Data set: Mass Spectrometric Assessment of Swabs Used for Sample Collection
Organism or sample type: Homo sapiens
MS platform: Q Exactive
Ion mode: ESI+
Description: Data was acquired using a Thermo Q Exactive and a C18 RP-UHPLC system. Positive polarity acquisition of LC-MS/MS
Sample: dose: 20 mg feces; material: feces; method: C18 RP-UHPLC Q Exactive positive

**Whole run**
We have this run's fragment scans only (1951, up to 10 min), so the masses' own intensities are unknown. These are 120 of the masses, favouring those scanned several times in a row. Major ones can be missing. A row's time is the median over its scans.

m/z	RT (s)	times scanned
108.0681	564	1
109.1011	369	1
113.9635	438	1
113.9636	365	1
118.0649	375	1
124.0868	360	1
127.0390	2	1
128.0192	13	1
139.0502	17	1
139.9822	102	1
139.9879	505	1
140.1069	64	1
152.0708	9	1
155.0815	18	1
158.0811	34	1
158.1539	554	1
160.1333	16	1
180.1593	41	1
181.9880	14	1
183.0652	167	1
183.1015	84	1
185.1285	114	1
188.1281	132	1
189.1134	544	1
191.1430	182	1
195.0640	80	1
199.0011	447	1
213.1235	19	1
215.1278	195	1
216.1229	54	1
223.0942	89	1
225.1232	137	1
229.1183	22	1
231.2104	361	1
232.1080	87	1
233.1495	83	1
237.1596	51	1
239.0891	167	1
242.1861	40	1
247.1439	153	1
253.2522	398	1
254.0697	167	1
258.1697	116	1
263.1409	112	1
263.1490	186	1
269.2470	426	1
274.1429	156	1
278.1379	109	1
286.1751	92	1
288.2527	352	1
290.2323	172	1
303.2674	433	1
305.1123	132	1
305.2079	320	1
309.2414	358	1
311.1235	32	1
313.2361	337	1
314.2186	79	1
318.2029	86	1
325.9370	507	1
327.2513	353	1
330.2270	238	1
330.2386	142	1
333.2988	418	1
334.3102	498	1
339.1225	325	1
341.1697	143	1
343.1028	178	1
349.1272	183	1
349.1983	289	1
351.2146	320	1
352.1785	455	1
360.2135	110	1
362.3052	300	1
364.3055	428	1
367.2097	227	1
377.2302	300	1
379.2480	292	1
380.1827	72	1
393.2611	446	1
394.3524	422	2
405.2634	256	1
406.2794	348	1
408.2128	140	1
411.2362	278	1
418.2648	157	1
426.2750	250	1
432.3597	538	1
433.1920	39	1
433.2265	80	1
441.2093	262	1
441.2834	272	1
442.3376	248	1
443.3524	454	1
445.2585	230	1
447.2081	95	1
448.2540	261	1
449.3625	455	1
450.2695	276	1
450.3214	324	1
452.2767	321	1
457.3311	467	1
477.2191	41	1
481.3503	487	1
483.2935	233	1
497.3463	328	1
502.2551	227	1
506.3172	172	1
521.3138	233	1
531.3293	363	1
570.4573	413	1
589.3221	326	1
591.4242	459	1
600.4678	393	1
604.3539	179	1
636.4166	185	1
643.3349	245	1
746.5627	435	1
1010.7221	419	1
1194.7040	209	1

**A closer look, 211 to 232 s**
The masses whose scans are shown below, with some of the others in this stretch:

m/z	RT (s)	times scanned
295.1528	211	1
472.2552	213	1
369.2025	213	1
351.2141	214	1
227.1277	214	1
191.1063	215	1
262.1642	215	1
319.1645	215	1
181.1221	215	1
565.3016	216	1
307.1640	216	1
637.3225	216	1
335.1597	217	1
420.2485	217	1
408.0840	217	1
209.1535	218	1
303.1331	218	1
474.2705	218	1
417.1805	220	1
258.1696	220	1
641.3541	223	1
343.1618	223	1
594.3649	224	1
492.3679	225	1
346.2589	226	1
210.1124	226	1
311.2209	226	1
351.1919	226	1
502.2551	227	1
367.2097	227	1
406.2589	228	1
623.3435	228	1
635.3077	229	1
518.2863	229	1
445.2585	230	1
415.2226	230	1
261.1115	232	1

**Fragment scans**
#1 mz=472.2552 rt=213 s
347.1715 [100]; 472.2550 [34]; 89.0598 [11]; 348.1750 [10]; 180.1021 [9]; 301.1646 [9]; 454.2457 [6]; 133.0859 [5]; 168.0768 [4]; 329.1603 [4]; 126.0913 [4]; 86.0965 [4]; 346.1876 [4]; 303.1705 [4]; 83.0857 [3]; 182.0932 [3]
Low-mass fragments fit 89.0598 C4H9O2+. No confident formula. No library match.

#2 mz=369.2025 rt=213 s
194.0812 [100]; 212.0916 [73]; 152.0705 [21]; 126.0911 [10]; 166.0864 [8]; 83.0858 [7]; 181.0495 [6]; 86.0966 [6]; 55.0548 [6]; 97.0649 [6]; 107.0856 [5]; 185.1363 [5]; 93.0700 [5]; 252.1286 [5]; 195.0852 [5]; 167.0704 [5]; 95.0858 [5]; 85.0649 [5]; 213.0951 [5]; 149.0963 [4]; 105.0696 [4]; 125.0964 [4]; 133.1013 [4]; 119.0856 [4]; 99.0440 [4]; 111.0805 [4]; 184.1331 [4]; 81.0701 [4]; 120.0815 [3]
Low-mass fragments fit 107.0856 C8H11+, 93.0700 C7H9+, 86.0966 C5H12N+, 83.0858 C6H11+, 55.0548 C4H7+. Ranked ion formulas (unconfirmed): C18H29N2O6+ 0.17. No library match.

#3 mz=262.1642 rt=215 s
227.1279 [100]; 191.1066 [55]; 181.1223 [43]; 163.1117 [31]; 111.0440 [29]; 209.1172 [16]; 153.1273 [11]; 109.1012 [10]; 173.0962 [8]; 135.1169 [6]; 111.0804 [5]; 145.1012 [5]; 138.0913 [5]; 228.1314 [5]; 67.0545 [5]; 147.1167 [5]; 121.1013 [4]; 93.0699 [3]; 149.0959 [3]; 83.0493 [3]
C12H24NO5+; most likely C12H20O5 as [M+NH4]+. No structure assigned. Estimated probability 0.99.
Peak formulas, by exact mass: 67.0545 = C5H7+; 109.1012 = C8H13+; 111.0440 = C6H7O2+; 111.0804 = C7H11O+; 135.1169 = C10H15+; 145.1012 = C11H13+; 147.1167 = C11H15+; 153.1273 = C10H17O+; 163.1117 = C11H15O+; 173.0962 = C12H13O+; 181.1223 = C11H17O2+; 191.1066 = C12H15O2+; 209.1172 = C12H17O3+; 227.1279 = C12H19O4+

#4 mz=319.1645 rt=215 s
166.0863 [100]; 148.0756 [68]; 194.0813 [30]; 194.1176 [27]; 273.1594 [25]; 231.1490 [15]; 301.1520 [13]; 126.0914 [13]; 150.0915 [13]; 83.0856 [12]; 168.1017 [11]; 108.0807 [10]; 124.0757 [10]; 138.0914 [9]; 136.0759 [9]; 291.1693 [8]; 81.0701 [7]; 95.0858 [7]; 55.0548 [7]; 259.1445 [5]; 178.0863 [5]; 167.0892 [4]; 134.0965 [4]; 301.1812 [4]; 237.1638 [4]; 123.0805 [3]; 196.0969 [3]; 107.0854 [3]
C17H23N2O4+; most likely C17H22N2O4 as [M+H]+. No structure assigned. Estimated probability 0.92.
Peak formulas, by exact mass: 55.0548 = C4H7+; 81.0701 = C6H9+; 83.0856 = C6H11+; 95.0858 = C7H11+; 108.0807 = C7H10N+; 124.0757 = C7H10NO+; 126.0914 = C7H12NO+; 134.0965 = C9H12N+; 136.0759 = C8H10NO+; 138.0914 = C8H12NO+; 148.0756 = C9H10NO+; 150.0915 = C9H12NO+; 166.0863 = C9H12NO2+; 168.1017 = C9H14NO2+; 178.0863 = C10H12NO2+; 194.0813 = C10H12NO3+; 194.1176 = C11H16NO2+; 231.1490 = C14H19N2O+; 259.1445 = C15H19N2O2+; 273.1594 = C16H21N2O2+; 291.1693 = C16H23N2O3+

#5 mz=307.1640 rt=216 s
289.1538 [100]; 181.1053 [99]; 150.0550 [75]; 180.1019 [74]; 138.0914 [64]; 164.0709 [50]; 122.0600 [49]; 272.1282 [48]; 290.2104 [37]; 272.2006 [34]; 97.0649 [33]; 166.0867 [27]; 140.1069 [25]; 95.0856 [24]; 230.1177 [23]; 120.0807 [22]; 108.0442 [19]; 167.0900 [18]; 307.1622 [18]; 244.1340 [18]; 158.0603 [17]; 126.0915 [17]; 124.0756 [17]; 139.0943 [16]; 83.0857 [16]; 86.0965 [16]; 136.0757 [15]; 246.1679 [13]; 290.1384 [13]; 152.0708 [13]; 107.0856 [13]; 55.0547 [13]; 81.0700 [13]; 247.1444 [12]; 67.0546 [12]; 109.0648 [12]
Best ion formula, uncertain: C16H23N2O4+. Estimated probability 0.81.
Peak formulas, by exact mass: 55.0547 = C4H7+; 67.0546 = C5H7+; 81.0700 = C6H9+; 83.0857 = C6H11+; 86.0965 = C5H12N+; 95.0856 = C7H11+; 97.0649 = C6H9O+; 107.0856 = C8H11+; 108.0442 = C6H6NO+; 109.0648 = C7H9O+; 120.0807 = C8H10N+; 122.0600 = C7H8NO+; 124.0756 = C7H10NO+; 126.0915 = C7H12NO+; 136.0757 = C8H10NO+; 138.0914 = C8H12NO+; 140.1069 = C8H14NO+; 150.0550 = C8H8NO2+; 152.0708 = C8H10NO2+; 158.0603 = C10H8NO+; 164.0709 = C9H10NO2+; 166.0867 = C9H12NO2+; 180.1019 = C10H14NO2+; 230.1177 = C14H16NO2+; 244.1340 = C15H18NO2+; 247.1444 = C14H19N2O2+; 272.1282 = C16H18NO3+; 289.1538 = C16H21N2O3+; 290.1384 = C16H20NO4+; 307.1622 = C16H23N2O4+ precursor

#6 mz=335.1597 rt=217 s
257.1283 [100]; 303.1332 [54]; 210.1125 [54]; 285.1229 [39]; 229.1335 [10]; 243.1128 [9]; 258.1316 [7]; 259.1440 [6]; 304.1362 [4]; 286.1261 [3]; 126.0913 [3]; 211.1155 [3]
C17H23N2O5+; most likely C17H22N2O5 as [M+H]+. No structure assigned. Estimated probability 0.99.
Peak formulas, by exact mass: 210.1125 = C11H16NO3+; 229.1335 = C14H17N2O+; 243.1128 = C14H15N2O2+; 257.1283 = C15H17N2O2+; 259.1440 = C15H19N2O2+; 285.1229 = C16H17N2O3+; 303.1332 = C16H19N2O4+

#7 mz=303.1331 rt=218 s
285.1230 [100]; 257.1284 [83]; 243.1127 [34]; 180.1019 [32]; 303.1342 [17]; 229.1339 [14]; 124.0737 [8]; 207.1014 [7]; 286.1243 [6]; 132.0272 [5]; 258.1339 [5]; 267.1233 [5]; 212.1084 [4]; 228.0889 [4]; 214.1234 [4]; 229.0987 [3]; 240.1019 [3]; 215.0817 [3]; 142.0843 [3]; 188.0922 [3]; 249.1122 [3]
Ion formula C16H19N2O4+; adduct and structure open. Estimated probability 1.00.
Peak formulas, by exact mass: 180.1019 = C10H14NO2+; 207.1014 = C12H15O3+; 229.1339 = C14H17N2O+; 243.1127 = C14H15N2O2+; 257.1284 = C15H17N2O2+; 285.1230 = C16H17N2O3+; 303.1342 = C16H19N2O4+ precursor

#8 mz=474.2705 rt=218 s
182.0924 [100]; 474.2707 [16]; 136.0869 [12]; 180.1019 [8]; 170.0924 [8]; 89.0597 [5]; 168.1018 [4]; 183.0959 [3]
No confident formula. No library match.

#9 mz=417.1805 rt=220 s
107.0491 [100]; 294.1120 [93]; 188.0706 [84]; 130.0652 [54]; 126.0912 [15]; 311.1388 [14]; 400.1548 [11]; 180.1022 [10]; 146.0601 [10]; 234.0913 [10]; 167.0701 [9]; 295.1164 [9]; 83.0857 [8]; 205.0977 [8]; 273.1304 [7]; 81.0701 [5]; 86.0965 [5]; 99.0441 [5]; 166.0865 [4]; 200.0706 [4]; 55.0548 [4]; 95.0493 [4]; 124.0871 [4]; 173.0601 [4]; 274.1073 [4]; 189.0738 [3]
C25H25N2O4+; most likely C25H24N2O4 as [M+H]+. No structure assigned. Estimated probability 0.96.
Peak formulas, by exact mass: 81.0701 = C6H9+; 83.0857 = C6H11+; 86.0965 = C5H12N+; 99.0441 = C5H7O2+; 107.0491 = C7H7O+; 126.0912 = C7H12NO+; 130.0652 = C9H8N+; 146.0601 = C9H8NO+; 166.0865 = C9H12NO2+; 167.0701 = C9H11O3+; 180.1022 = C10H14NO2+; 188.0706 = C11H10NO2+; 200.0706 = C12H10NO2+; 205.0977 = C11H13N2O2+; 234.0913 = C16H12NO+; 294.1120 = C18H16NO3+; 311.1388 = C18H19N2O3+; 400.1548 = C25H22NO4+

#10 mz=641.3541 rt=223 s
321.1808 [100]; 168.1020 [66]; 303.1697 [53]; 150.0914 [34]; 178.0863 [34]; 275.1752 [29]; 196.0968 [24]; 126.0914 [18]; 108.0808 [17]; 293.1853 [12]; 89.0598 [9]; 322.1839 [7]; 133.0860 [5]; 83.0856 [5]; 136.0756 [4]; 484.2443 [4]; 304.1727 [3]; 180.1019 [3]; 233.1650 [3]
Best ion formula, uncertain: C34H49N4O8+. Another ion of the same compound would help confirm this. Estimated probability 0.71.
Peak formulas, by exact mass: 83.0856 = C6H11+; 108.0808 = C7H10N+; 126.0914 = C7H12NO+; 136.0756 = C8H10NO+; 150.0914 = C9H12NO+; 168.1020 = C9H14NO2+; 178.0863 = C10H12NO2+; 196.0968 = C10H14NO3+; 275.1752 = C16H23N2O2+; 293.1853 = C16H25N2O3+; 303.1697 = C17H23N2O3+; 321.1808 = C17H25N2O4+

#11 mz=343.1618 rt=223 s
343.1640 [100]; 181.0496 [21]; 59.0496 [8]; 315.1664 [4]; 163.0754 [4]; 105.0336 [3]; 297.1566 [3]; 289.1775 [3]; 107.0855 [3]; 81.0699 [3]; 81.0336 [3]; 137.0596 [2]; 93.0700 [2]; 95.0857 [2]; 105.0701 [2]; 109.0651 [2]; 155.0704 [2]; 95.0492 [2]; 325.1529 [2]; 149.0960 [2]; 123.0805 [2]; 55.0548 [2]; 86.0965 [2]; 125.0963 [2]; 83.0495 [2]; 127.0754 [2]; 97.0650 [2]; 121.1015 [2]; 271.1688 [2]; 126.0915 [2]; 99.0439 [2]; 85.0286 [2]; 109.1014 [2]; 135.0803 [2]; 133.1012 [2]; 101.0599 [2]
C17H24N2NaO4+; most likely C17H24N2O4 as [M+Na]+. No structure assigned. Another ion of the same compound would help confirm this. Estimated probability 0.72.
Peak formulas, by exact mass: 55.0548 = C4H7+; 59.0496 = C3H7O+; 81.0336 = C5H5O+; 81.0699 = C6H9+; 83.0495 = C5H7O+; 85.0286 = C4H5O2+; 86.0965 = C5H12N+; 93.0700 = C7H9+; 95.0492 = C6H7O+; 95.0857 = C7H11+; 97.0650 = C6H9O+; 99.0439 = C5H7O2+; 101.0599 = C5H9O2+; 105.0336 = C7H5O+; 105.0701 = C8H9+; 107.0855 = C8H11+; 109.0651 = C7H9O+; 109.1014 = C8H13+; 121.1015 = C9H13+; 123.0805 = C8H11O+; 125.0963 = C8H13O+; 126.0915 = C7H12NO+; 127.0754 = C7H11O2+; 133.1012 = C10H13+; 135.0803 = C9H11O+; 137.0596 = C8H9O2+; 149.0960 = C10H13O+; 155.0704 = C8H11O3+; 163.0754 = C10H11O2+; 181.0496 = C9H9O4+; 297.1566 = C16H22N2NaO2+; 315.1664 = C16H24N2NaO3+; 325.1529 = C17H22N2NaO3+; 343.1640 = C17H24N2NaO4+ precursor

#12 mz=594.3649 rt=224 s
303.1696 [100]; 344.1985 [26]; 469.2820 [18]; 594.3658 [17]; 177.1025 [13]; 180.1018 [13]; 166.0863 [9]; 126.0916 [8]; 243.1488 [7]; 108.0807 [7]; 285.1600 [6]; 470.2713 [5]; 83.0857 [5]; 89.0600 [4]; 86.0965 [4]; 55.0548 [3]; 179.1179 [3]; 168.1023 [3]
Best ion formula, uncertain: C33H48N5O5+. Estimated probability 0.61.
Possible structures for C33H47N5O5 [M+H]+ (probability): 15% CC1CCCC(CNc2ccccc2C(=O)Nc2ccc(C(=N)NC(=O)OC(C)(C)C)cc2)N1CCC(=O)OC(C)(C)C; 85% other
Peak formulas, by exact mass: 83.0857 = C6H11+; 108.0807 = C7H10N+; 126.0916 = C7H12NO+; 166.0863 = C9H12NO2+; 177.1025 = C10H13N2O+; 180.1018 = C10H14NO2+; 243.1488 = C15H19N2O+; 285.1600 = C17H21N2O2+; 303.1696 = C17H23N2O3+; 469.2820 = C26H37N4O4+; 470.2713 = C31H36NO3+; 594.3658 = C33H48N5O5+ precursor

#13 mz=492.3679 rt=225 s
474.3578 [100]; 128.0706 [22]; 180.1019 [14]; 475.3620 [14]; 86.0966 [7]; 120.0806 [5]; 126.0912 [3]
Best ion formula, uncertain: C29H50NO5+. Estimated probability 0.82.
Peak formulas, by exact mass: 86.0966 = C5H12N+; 120.0806 = C8H10N+; 128.0706 = C6H10NO2+; 180.1019 = C10H14NO2+; 474.3578 = C29H48NO4+

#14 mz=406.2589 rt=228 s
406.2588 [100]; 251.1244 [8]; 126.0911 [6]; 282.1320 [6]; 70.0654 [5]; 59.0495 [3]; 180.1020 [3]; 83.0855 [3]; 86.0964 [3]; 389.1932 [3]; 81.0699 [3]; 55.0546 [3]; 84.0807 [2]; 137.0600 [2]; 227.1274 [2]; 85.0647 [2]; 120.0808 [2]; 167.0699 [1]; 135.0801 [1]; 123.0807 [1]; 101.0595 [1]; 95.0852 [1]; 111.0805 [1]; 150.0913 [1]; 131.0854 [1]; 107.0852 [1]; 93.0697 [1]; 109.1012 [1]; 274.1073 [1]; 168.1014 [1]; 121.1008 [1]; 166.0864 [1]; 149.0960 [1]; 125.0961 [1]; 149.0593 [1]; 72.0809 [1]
Low-mass fragments fit 131.0854 C10H11+, 123.0807 C8H11O+, 121.1008 C9H13+, 120.0808 C8H10N+, 109.1012 C8H13+, 107.0852 C8H11+, 95.0852 C7H11+, 93.0697 C7H9+, 86.0964 C5H12N+, 84.0807 C5H10N+, 83.0855 C6H11+, 81.0699 C6H9+, 72.0809 C4H10N+, 70.0654 C4H8N+, 59.0495 C3H7O+, 55.0546 C4H7+. No confident formula. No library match.

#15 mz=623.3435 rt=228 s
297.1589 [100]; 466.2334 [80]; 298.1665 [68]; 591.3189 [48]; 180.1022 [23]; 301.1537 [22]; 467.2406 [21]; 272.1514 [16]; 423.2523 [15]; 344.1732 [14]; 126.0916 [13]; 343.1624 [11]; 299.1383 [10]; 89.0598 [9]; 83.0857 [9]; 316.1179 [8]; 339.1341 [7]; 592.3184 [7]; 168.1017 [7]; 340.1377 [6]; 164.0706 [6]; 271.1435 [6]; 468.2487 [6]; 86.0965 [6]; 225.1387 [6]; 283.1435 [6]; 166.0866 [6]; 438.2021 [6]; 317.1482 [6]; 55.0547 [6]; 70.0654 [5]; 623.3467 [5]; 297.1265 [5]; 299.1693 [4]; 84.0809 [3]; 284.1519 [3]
Mass differences fit CH4O to 591.3189. Low-mass fragments fit 126.0916 C7H12NO+, 89.0598 C4H9O2+, 86.0965 C5H12N+, 83.0857 C6H11+, 70.0654 C4H8N+, 55.0547 C4H7+. No confident formula. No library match.

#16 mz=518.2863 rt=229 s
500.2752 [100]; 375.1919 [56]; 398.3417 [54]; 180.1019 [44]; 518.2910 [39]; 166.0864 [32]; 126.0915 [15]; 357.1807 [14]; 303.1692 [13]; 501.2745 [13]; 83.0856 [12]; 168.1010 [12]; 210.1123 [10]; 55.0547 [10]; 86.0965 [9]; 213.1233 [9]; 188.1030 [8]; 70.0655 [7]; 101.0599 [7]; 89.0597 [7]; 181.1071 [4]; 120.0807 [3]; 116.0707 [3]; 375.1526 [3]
Mass differences fit H2O to 500.2752. Low-mass fragments fit 126.0915 C7H12NO+, 101.0599 C5H9O2+, 89.0597 C4H9O2+, 86.0965 C5H12N+, 83.0856 C6H11+, 70.0655 C4H8N+, 55.0547 C4H7+. No confident formula. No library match.

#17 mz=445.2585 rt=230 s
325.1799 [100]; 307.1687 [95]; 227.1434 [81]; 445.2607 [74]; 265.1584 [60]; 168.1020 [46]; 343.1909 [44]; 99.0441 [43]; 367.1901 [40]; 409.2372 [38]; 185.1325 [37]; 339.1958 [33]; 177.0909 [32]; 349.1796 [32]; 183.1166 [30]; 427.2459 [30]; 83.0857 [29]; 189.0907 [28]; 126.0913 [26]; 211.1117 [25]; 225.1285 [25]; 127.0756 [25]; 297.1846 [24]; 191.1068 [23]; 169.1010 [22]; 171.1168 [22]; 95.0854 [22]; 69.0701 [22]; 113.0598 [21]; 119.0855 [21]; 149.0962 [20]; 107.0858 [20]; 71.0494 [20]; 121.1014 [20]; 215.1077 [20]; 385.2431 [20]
Best ion formula, uncertain: C26H37O6+. Estimated probability 0.74.
Peak formulas, by exact mass: 69.0701 = C5H9+; 71.0494 = C4H7O+; 83.0857 = C6H11+; 95.0854 = C7H11+; 99.0441 = C5H7O2+; 107.0858 = C8H11+; 113.0598 = C6H9O2+; 119.0855 = C9H11+; 121.1014 = C9H13+; 127.0756 = C7H11O2+; 149.0962 = C10H13O+; 169.1010 = C13H13+; 171.1168 = C13H15+; 177.0909 = C11H13O2+; 183.1166 = C14H15+; 185.1325 = C14H17+; 189.0907 = C12H13O2+; 191.1068 = C12H15O2+; 211.1117 = C15H15O+; 215.1077 = C14H15O2+; 225.1285 = C16H17O+; 227.1434 = C16H19O+; 265.1584 = C19H21O+; 297.1846 = C20H25O2+; 325.1799 = C21H25O3+; 339.1958 = C22H27O3+; 343.1909 = C21H27O4+; 349.1796 = C23H25O3+; 367.1901 = C23H27O4+; 409.2372 = C26H33O4+; 427.2459 = C26H35O5+; 445.2607 = C26H37O6+ precursor

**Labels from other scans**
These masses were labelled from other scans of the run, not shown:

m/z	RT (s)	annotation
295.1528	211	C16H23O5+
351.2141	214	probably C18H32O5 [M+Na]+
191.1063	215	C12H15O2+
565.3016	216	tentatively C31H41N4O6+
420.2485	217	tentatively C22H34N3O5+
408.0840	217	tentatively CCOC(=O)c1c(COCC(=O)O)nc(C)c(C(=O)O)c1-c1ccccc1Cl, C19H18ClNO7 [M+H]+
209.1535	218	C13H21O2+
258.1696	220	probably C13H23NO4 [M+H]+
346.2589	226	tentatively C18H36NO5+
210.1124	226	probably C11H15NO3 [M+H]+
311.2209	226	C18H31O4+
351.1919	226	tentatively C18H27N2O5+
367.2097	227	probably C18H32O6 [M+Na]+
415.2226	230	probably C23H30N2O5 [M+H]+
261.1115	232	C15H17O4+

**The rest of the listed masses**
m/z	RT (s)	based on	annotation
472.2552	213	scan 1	unknown
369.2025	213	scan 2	unknown
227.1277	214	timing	probably [M+H-H2O]+ of the molecule that gives 262.1642 (C12H20O5)
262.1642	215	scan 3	probably C12H20O5 [M+NH4]+
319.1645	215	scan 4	probably C17H22N2O4 [M+H]+
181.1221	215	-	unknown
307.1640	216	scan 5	tentatively C16H23N2O4+
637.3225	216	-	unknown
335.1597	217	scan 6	probably C17H22N2O5 [M+H]+
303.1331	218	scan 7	C16H19N2O4+
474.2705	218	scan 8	unknown
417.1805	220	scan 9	probably C25H24N2O4 [M+H]+
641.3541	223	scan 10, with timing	probably [2M+H]+ of the molecule that gives 343.1618 (C17H24N2O4)
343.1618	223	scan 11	probably C17H24N2O4 [M+Na]+
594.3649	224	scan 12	tentatively C33H48N5O5+
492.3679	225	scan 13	tentatively C29H50NO5+
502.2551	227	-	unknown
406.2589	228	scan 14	unknown
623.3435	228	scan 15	unknown
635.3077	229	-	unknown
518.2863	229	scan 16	unknown
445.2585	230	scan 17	tentatively C26H37O6+

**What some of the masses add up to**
- At 215 s, 2 masses probably come from one molecule, C12H20O5: 262.1642 [M+NH4]+ and 227.1277 [M+H-H2O]+.
- At 223 s, 2 masses probably come from one molecule, C17H24N2O4: 343.1618 [M+Na]+ and 641.3541 [2M+H]+.